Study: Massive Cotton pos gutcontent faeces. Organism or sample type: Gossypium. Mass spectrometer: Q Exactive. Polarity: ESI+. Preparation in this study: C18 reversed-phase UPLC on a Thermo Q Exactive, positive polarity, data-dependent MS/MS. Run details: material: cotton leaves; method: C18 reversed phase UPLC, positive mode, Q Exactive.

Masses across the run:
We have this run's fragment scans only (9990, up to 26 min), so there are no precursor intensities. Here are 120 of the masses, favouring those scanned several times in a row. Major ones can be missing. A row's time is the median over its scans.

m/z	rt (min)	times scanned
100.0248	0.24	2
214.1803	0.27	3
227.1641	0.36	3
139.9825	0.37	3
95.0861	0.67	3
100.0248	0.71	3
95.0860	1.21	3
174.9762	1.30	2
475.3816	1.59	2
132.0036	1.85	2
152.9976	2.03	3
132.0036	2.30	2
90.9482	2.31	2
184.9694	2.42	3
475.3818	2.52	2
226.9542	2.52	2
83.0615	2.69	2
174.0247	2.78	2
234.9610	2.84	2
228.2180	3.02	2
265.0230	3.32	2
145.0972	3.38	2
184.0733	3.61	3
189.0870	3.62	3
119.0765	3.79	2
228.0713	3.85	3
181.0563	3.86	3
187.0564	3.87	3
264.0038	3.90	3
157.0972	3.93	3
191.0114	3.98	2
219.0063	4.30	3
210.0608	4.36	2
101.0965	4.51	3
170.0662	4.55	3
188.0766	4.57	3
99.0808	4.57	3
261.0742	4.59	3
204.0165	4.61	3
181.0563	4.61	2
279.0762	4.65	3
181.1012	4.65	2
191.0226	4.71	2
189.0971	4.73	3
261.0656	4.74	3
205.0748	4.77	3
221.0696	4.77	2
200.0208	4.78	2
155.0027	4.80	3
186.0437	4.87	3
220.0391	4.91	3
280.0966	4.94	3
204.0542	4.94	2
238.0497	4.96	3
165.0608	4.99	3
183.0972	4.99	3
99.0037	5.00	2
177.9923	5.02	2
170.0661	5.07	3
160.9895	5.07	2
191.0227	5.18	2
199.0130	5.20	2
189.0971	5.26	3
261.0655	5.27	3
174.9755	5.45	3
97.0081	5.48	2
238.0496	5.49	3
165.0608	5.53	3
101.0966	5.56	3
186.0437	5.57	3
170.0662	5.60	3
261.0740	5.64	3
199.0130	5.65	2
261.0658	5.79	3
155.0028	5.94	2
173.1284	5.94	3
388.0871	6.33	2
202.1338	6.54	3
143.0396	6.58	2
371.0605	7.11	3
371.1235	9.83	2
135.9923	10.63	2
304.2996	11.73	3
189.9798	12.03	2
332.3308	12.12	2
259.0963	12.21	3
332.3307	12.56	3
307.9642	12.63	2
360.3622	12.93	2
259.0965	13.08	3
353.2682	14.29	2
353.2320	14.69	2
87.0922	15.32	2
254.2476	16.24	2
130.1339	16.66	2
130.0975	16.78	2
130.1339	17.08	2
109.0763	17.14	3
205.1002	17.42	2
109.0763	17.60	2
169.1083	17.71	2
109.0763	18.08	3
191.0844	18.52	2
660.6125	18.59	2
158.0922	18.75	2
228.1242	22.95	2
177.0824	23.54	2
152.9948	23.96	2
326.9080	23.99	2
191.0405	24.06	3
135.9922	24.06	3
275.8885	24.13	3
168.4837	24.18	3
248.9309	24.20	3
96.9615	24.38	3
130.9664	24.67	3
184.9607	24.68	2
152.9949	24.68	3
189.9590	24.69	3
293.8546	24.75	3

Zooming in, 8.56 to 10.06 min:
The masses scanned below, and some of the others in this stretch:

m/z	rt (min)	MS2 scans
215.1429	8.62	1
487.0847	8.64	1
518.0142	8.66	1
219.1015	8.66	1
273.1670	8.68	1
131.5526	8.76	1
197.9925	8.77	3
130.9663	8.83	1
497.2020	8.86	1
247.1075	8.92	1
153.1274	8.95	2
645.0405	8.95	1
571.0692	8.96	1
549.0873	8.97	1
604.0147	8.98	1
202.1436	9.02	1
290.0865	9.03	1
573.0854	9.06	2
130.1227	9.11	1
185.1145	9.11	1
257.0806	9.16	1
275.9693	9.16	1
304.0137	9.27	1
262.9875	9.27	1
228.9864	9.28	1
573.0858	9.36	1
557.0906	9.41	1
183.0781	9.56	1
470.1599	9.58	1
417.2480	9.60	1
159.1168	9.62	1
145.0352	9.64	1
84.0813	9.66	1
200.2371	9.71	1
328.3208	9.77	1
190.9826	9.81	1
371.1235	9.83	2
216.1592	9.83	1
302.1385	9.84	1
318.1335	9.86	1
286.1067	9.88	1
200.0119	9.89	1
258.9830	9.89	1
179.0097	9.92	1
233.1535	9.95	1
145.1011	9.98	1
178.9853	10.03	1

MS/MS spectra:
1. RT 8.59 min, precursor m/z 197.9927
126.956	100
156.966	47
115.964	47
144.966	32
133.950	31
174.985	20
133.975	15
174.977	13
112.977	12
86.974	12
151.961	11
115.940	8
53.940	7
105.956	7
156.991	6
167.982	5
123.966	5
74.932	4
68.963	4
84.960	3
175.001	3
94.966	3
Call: Likely inorganic or metal-containing ion. Confidence 0.80.

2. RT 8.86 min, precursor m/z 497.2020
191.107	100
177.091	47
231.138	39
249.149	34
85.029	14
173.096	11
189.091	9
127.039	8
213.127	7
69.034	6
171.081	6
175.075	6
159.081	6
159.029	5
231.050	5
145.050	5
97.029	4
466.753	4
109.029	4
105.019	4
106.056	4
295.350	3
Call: The ion is C24H33O11+. Confidence 0.99.
Peak formulas, by exact mass:
m/z 249.149 C15H21O3+
m/z 231.138 C15H19O2+
m/z 231.050 C9H11O7+
m/z 213.127 C15H17O+
m/z 191.107 C12H15O2+
m/z 189.091 C12H13O2+
m/z 177.091 C11H13O2+
m/z 175.075 C11H11O2+
m/z 173.096 C12H13O+
m/z 171.081 C12H11O+
m/z 159.081 C11H11O+
m/z 159.029 C6H7O5+
m/z 145.050 C6H9O4+
m/z 127.039 C6H7O3+
m/z 97.029 C5H5O2+
m/z 85.029 C4H5O2+
m/z 69.034 C4H5O+

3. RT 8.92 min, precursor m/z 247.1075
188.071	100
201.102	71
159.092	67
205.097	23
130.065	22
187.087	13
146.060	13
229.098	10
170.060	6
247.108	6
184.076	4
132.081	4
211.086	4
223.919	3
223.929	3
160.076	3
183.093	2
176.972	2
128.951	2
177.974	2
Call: Putatively N-Acetyltryptophan (C13H14N2O3, [M+H]+): CC(O)=NC(Cc1c[nH]c2ccccc12)C(=O)O.
Peak formulas, by exact mass:
m/z 247.108 C13H15N2O3+ (precursor)
m/z 229.098 C13H13N2O2+
m/z 205.097 C11H13N2O2+
m/z 201.102 C12H13N2O+
m/z 188.071 C11H10NO2+ (*C(Cc1c[nH]c2ccccc12)C(=O)O)
m/z 187.087 C11H11N2O+
m/z 184.076 C12H10NO+
m/z 183.093 C12H11N2+
m/z 170.060 C11H8NO+
m/z 160.076 C10H10NO+
m/z 159.092 C10H11N2+ tryptophan immonium
m/z 146.060 C9H8NO+
m/z 132.081 C9H10N+ (*Cc1c[nH]c2ccccc12)
m/z 130.065 C9H8N+ indolylmethyl (quinolinium)

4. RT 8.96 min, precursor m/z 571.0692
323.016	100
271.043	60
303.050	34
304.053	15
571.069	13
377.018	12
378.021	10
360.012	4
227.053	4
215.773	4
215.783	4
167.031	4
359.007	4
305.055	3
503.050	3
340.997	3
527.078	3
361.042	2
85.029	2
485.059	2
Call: Likely formula C24H20O15 ([M+Na]+, ion C24H20NaO15+). Confidence 0.95.
Peak formulas, by exact mass:
m/z 571.069 C24H20NaO15+ (precursor)
m/z 323.016 C15H8NaO7+
m/z 303.050 C15H11O7+
m/z 271.043 C9H12NaO8+
m/z 227.053 C8H12NaO6+

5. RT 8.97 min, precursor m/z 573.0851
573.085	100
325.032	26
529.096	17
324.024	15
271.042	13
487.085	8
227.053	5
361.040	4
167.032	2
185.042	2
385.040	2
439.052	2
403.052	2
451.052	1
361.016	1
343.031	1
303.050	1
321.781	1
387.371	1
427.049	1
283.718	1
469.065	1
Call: C24H22O15, [M+Na]+: Quercetin 3-O-malonylglucoside or an isomer (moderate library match). O=C(O)CC(=O)OCC1OC(Oc2c(-c3ccc(O)c(O)c3)oc3cc(O)cc(O)c3c2=O)C(O)C(O)C1O.
Peak formulas, by exact mass:
m/z 573.085 C24H22NaO15+ (precursor)
m/z 529.096 C23H22NaO13+
m/z 487.085 C21H20NaO12+
m/z 469.065 C19H17O14+
m/z 451.052 C19H15O13+
m/z 439.052 C18H15O13+
m/z 427.049 C15H16NaO13+
m/z 403.052 C15H15O13+
m/z 361.040 C11H14NaO12+
m/z 325.032 C15H10NaO7+
m/z 324.024 C15H9NaO7+•
m/z 303.050 C15H11O7+
m/z 271.042 C9H12NaO8+
m/z 227.053 C8H12NaO6+
m/z 185.042 C6H10NaO5+
m/z 167.032 C6H8NaO4+

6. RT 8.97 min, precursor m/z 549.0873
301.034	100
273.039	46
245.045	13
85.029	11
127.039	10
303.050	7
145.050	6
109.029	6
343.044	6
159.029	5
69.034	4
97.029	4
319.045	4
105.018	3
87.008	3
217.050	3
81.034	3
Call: Appears at about the same time as scan 4, and together they fit one molecule, C24H20O15, as [M+Na]+ there and [M+H]+ here. So this ion is probably C24H21O15+.
Peak formulas, by exact mass:
m/z 303.050 C15H11O7+
m/z 301.034 C15H9O7+
m/z 273.039 C14H9O6+
m/z 245.045 C13H9O5+
m/z 159.029 C6H7O5+
m/z 145.050 C6H9O4+
m/z 127.039 C6H7O3+
m/z 109.029 C6H5O2+
m/z 97.029 C5H5O2+
m/z 85.029 C4H5O2+
m/z 69.034 C4H5O+

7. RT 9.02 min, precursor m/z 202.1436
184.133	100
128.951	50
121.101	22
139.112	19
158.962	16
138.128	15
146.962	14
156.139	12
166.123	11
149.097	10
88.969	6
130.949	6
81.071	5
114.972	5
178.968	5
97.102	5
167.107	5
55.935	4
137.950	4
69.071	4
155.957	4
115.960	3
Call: Likely formula C10H19NO3 ([M+H]+, ion C10H20NO3+). Confidence 0.97.
Candidates for C10H19NO3 [M+H]+, with the chance of each:
10-amino-10-oxodecanoic acid, NC(=O)CCCCCCCCC(=O)O, p=0.46
none of these, p=0.54
Peak formulas, by exact mass:
m/z 184.133 C10H18NO2+
m/z 167.107 C10H15O2+
m/z 166.123 C10H16NO+
m/z 156.139 C9H18NO+
m/z 149.097 C10H13O+
m/z 139.112 C9H15O+
m/z 138.128 C9H16N+
m/z 121.101 C9H13+
m/z 97.102 C7H13+
m/z 81.071 C6H9+

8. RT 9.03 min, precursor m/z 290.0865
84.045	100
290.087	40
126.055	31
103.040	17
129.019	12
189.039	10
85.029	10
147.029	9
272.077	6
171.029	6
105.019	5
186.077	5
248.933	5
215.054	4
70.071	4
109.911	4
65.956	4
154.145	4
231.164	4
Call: The ion is C11H16NO8+. Confidence 0.98.
Peak formulas, by exact mass:
m/z 290.087 C11H16NO8+ (precursor)
m/z 272.077 C11H14NO7+
m/z 189.039 C7H9O6+
m/z 186.077 C8H12NO4+
m/z 171.029 C7H7O5+
m/z 147.029 C5H7O5+
m/z 129.019 C5H5O4+
m/z 126.055 C6H8NO2+
m/z 105.019 C3H5O4+
m/z 103.040 C4H7O3+
m/z 85.029 C4H5O2+
m/z 84.045 C4H6NO+

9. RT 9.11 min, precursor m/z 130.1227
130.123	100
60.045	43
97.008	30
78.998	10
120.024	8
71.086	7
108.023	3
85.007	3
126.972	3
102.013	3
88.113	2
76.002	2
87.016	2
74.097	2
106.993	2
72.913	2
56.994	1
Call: Likely formula C7H15NO ([M+H]+, ion C7H16NO+). Confidence 0.97.
Candidates for C7H15NO [M+H]+, with the chance of each:
N-pentylacetamide, CCCCCNC(C)=O, p=0.21
none of these, p=0.79
Peak formulas, by exact mass:
m/z 130.123 C7H16NO+ (precursor)
m/z 88.113 C5H14N+
m/z 74.097 C4H12N+
m/z 71.086 C5H11+
m/z 60.045 C2H6NO+

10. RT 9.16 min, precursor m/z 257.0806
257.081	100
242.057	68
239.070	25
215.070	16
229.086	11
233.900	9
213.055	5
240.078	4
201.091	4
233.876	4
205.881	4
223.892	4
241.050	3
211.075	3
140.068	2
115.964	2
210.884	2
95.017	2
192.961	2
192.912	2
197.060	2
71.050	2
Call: Likely formula C15H12O4 ([M+H]+, ion C15H13O4+). Confidence 0.74.
Peak formulas, by exact mass:
m/z 257.081 C15H13O4+ (precursor)
m/z 242.057 C14H10O4+•
m/z 241.050 C14H9O4+
m/z 239.070 C15H11O3+
m/z 229.086 C14H13O3+
m/z 215.070 C13H11O3+
m/z 213.055 C13H9O3+
m/z 201.091 C13H13O2+

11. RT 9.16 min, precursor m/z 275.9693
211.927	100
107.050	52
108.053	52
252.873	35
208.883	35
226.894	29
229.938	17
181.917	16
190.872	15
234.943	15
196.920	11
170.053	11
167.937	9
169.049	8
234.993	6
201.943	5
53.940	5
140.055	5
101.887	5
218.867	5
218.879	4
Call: Likely inorganic or metal-containing ion. Confidence 0.80.

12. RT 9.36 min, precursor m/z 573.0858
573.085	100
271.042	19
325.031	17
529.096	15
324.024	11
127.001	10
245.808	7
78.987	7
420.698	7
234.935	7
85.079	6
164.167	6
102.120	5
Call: The ion is C24H22NaO15+.

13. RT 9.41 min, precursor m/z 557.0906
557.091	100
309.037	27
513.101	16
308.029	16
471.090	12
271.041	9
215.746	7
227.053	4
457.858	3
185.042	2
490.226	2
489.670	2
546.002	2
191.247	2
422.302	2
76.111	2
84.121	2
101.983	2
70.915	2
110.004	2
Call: Likely formula C24H22O14 ([M+Na]+, ion C24H22NaO14+). Confidence 0.96.
Candidates for C24H22O14 [M+Na]+, with the chance of each:
UNII-Y21Y84KXUM, O=C(O)CC(=O)OCC1OC(Oc2c(-c3ccc(O)cc3)oc3cc(O)cc(O)c3c2=O)C(O)C(O)C1O, p=0.49
O=C(O)CC(=O)OC1C(O)C(CO)OC(Oc2c(-c3ccc(O)cc3)oc3cc(O)cc(O)c3c2=O)C1O, p=0.13
O=C(O)CC(=O)OC1C(CO)OC(Oc2c(-c3ccc(O)cc3)oc3cc(O)cc(O)c3c2=O)C(O)C1O, p=0.11
none of these, p=0.27
Peak formulas, by exact mass:
m/z 557.091 C24H22NaO14+ (precursor)
m/z 513.101 C23H22NaO12+
m/z 471.090 C21H20NaO11+
m/z 309.037 C15H10NaO6+
m/z 308.029 C15H9NaO6+•
m/z 227.053 C8H12NaO6+
m/z 185.042 C6H10NaO5+

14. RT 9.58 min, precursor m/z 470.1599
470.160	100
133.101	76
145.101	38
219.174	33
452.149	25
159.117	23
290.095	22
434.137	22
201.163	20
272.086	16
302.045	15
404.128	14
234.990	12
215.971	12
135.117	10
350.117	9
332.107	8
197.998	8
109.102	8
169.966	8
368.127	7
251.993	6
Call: Fragments with one fitting formula: 159.117 C12H15+, 145.101 C11H13+, 135.117 C10H15+, 133.101 C10H13+, 109.102 C8H13+. No confident formula. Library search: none.

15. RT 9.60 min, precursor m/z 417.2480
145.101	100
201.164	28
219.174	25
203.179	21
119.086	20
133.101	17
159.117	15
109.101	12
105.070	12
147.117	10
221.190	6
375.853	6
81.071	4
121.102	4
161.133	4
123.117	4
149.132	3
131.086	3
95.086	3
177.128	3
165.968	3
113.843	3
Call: Likely formula C21H36O8 ([M+H]+, ion C21H37O8+). Confidence 0.87.
Peak formulas, by exact mass:
m/z 221.190 C15H25O+
m/z 219.174 C15H23O+
m/z 203.179 C15H23+
m/z 201.164 C15H21+
m/z 159.117 C12H15+
m/z 147.117 C11H15+
m/z 145.101 C11H13+
m/z 133.101 C10H13+
m/z 121.102 C9H13+
m/z 119.086 C9H11+
m/z 109.101 C8H13+
m/z 105.070 C8H9+
m/z 81.071 C6H9+

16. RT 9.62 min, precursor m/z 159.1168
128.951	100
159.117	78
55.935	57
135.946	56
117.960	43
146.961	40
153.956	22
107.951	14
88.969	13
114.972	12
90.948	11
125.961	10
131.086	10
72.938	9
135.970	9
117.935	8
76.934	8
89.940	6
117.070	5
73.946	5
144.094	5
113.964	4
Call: Likely inorganic or metal-containing ion. Confidence 0.80.

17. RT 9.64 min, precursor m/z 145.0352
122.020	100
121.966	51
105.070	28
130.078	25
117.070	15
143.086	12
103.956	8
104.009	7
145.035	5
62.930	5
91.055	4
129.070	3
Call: No confident formula. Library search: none.

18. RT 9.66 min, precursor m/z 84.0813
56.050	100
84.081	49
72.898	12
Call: The ion is C5H10N+. Confidence 0.92.
Peak formulas, by exact mass:
m/z 84.081 C5H10N+ (precursor)
m/z 56.050 C3H6N+

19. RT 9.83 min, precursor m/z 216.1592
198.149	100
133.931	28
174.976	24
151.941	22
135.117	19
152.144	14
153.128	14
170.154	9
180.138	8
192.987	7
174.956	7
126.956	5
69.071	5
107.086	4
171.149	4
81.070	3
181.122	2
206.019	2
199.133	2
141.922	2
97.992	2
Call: Likely formula C11H21NO3 ([M+H]+, ion C11H22NO3+). Confidence 0.93.
Candidates for C11H21NO3 [M+H]+, with the chance of each:
11-amino-11-oxoundecanoic acid, NC(=O)CCCCCCCCCC(=O)O (in silico), p=0.12
none of these, p=0.88
Peak formulas, by exact mass:
m/z 198.149 C11H20NO2+
m/z 180.138 C11H18NO+
m/z 170.154 C10H20NO+
m/z 153.128 C10H17O+
m/z 152.144 C10H18N+
m/z 135.117 C10H15+
m/z 107.086 C8H11+
m/z 69.071 C5H9+

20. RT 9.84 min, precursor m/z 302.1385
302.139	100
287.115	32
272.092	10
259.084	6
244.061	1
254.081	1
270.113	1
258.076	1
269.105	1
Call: Likely formula C17H19NO4 ([M+H]+, ion C17H20NO4+). Confidence 0.93.
Peak formulas, by exact mass:
m/z 302.139 C17H20NO4+ (precursor)
m/z 287.115 C16H17NO4+•
m/z 272.092 C15H14NO4+
m/z 259.084 C14H13NO4+•
m/z 254.081 C15H12NO3+
m/z 244.061 C13H10NO4+

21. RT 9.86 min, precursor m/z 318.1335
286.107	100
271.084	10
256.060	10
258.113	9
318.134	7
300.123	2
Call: Likely formula C17H19NO5 ([M+H]+, ion C17H20NO5+). Confidence 0.95.
Peak formulas, by exact mass:
m/z 318.134 C17H20NO5+ (precursor)
m/z 286.107 C16H16NO4+
m/z 271.084 C15H13NO4+•
m/z 258.113 C15H16NO3+
m/z 256.060 C14H10NO4+

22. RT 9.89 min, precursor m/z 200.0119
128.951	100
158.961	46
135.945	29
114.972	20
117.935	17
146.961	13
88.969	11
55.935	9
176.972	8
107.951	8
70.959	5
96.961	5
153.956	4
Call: Likely inorganic or metal-containing ion. Confidence 0.80.

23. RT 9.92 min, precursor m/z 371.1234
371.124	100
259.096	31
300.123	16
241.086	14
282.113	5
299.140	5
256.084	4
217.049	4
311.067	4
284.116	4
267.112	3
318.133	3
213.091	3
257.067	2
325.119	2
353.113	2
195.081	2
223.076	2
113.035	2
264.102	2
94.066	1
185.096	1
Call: Best ion formula, uncertain: C19H19N2O6+. This scan alone may not settle the call. Confidence 0.75.
Peak formulas, by exact mass:
m/z 371.124 C19H19N2O6+ (precursor)
m/z 353.113 C19H17N2O5+
m/z 325.119 C18H17N2O4+
m/z 311.067 C16H11N2O5+
m/z 300.123 C17H18NO4+
m/z 299.140 C17H19N2O3+
m/z 284.116 C16H16N2O3+•
m/z 282.113 C17H16NO3+
m/z 264.102 C17H14NO2+
m/z 259.096 C15H15O4+
m/z 256.084 C14H12N2O3+•
m/z 241.086 C15H13O3+
m/z 223.076 C15H11O2+
m/z 217.049 C12H9O4+
m/z 213.091 C14H13O2+
m/z 195.081 C14H11O+
m/z 185.096 C13H13O+
m/z 113.035 C4H5N2O2+
m/z 94.066 C6H8N+

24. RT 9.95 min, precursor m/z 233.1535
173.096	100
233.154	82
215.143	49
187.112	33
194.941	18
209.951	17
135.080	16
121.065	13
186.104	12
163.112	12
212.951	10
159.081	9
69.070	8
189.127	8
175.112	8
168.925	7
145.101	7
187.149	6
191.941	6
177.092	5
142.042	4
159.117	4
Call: The ion is C15H21O2+. Confidence 1.00.
Peak formulas, by exact mass:
m/z 233.154 C15H21O2+ (precursor)
m/z 215.143 C15H19O+
m/z 189.127 C13H17O+
m/z 187.149 C14H19+
m/z 187.112 C13H15O+
m/z 186.104 C13H14O+•
m/z 177.092 C11H13O2+
m/z 175.112 C12H15O+
m/z 173.096 C12H13O+
m/z 163.112 C11H15O+
m/z 159.117 C12H15+
m/z 159.081 C11H11O+
m/z 145.101 C11H13+
m/z 135.080 C9H11O+
m/z 121.065 C8H9O+
m/z 69.070 C5H9+

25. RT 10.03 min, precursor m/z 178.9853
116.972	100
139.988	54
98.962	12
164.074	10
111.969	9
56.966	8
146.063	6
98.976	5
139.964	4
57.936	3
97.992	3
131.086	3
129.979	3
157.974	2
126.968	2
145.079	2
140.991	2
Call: Likely inorganic or metal-containing ion. Confidence 0.80.

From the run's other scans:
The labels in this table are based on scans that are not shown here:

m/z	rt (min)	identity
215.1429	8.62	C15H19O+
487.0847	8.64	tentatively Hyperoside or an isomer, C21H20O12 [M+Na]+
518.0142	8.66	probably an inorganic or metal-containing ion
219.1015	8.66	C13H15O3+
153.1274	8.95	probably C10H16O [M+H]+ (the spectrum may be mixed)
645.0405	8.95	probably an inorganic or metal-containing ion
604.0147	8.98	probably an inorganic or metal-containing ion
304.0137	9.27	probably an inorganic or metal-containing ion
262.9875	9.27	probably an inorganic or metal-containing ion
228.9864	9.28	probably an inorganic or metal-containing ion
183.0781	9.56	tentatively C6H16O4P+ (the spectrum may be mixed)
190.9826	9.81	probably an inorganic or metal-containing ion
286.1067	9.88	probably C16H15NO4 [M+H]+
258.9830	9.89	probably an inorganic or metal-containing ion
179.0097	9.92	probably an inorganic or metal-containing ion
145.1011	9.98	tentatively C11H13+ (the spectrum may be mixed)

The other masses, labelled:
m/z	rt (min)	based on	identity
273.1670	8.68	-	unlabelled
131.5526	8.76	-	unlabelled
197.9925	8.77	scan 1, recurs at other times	probably an inorganic or metal-containing ion (perhaps background, or a peak's tail)
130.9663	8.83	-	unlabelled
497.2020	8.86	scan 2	C24H33O11+
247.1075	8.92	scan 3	putatively N-Acetyltryptophan, C13H14N2O3 [M+H]+
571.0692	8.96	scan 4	probably C24H20O15 [M+Na]+
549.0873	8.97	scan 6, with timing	probably [M+H]+ of the molecule that gives 571.0692 (C24H20O15)
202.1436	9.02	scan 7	probably C10H19NO3 [M+H]+
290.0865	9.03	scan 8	C11H16NO8+
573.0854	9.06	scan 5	tentatively Quercetin 3-O-malonylglucoside or an isomer, C24H22O15 [M+Na]+
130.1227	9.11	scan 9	probably C7H15NO [M+H]+
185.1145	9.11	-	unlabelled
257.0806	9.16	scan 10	probably C15H12O4 [M+H]+
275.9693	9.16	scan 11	probably an inorganic or metal-containing ion
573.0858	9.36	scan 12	probably C24H22NaO15+
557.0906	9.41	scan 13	probably C24H22O14 [M+Na]+
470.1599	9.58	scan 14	unlabelled
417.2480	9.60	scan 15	probably C21H36O8 [M+H]+
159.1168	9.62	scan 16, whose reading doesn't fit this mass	unlabelled
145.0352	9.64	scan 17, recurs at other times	unlabelled (perhaps background, or a peak's tail)
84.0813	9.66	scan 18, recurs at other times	C5H10N+ (perhaps background, or a peak's tail)
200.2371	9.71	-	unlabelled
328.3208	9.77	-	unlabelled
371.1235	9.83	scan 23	tentatively C19H19N2O6+
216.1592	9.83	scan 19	probably C11H21NO3 [M+H]+
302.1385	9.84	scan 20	probably C17H19NO4 [M+H]+
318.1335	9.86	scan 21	probably C17H19NO5 [M+H]+
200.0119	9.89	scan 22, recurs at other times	probably an inorganic or metal-containing ion (perhaps background, or a peak's tail)
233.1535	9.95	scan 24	C15H21O2+
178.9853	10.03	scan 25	probably an inorganic or metal-containing ion

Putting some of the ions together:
- At 8.96 min, 2 masses probably come from one molecule, C24H20O15: 571.0692 [M+Na]+ and 549.0873 [M+H]+.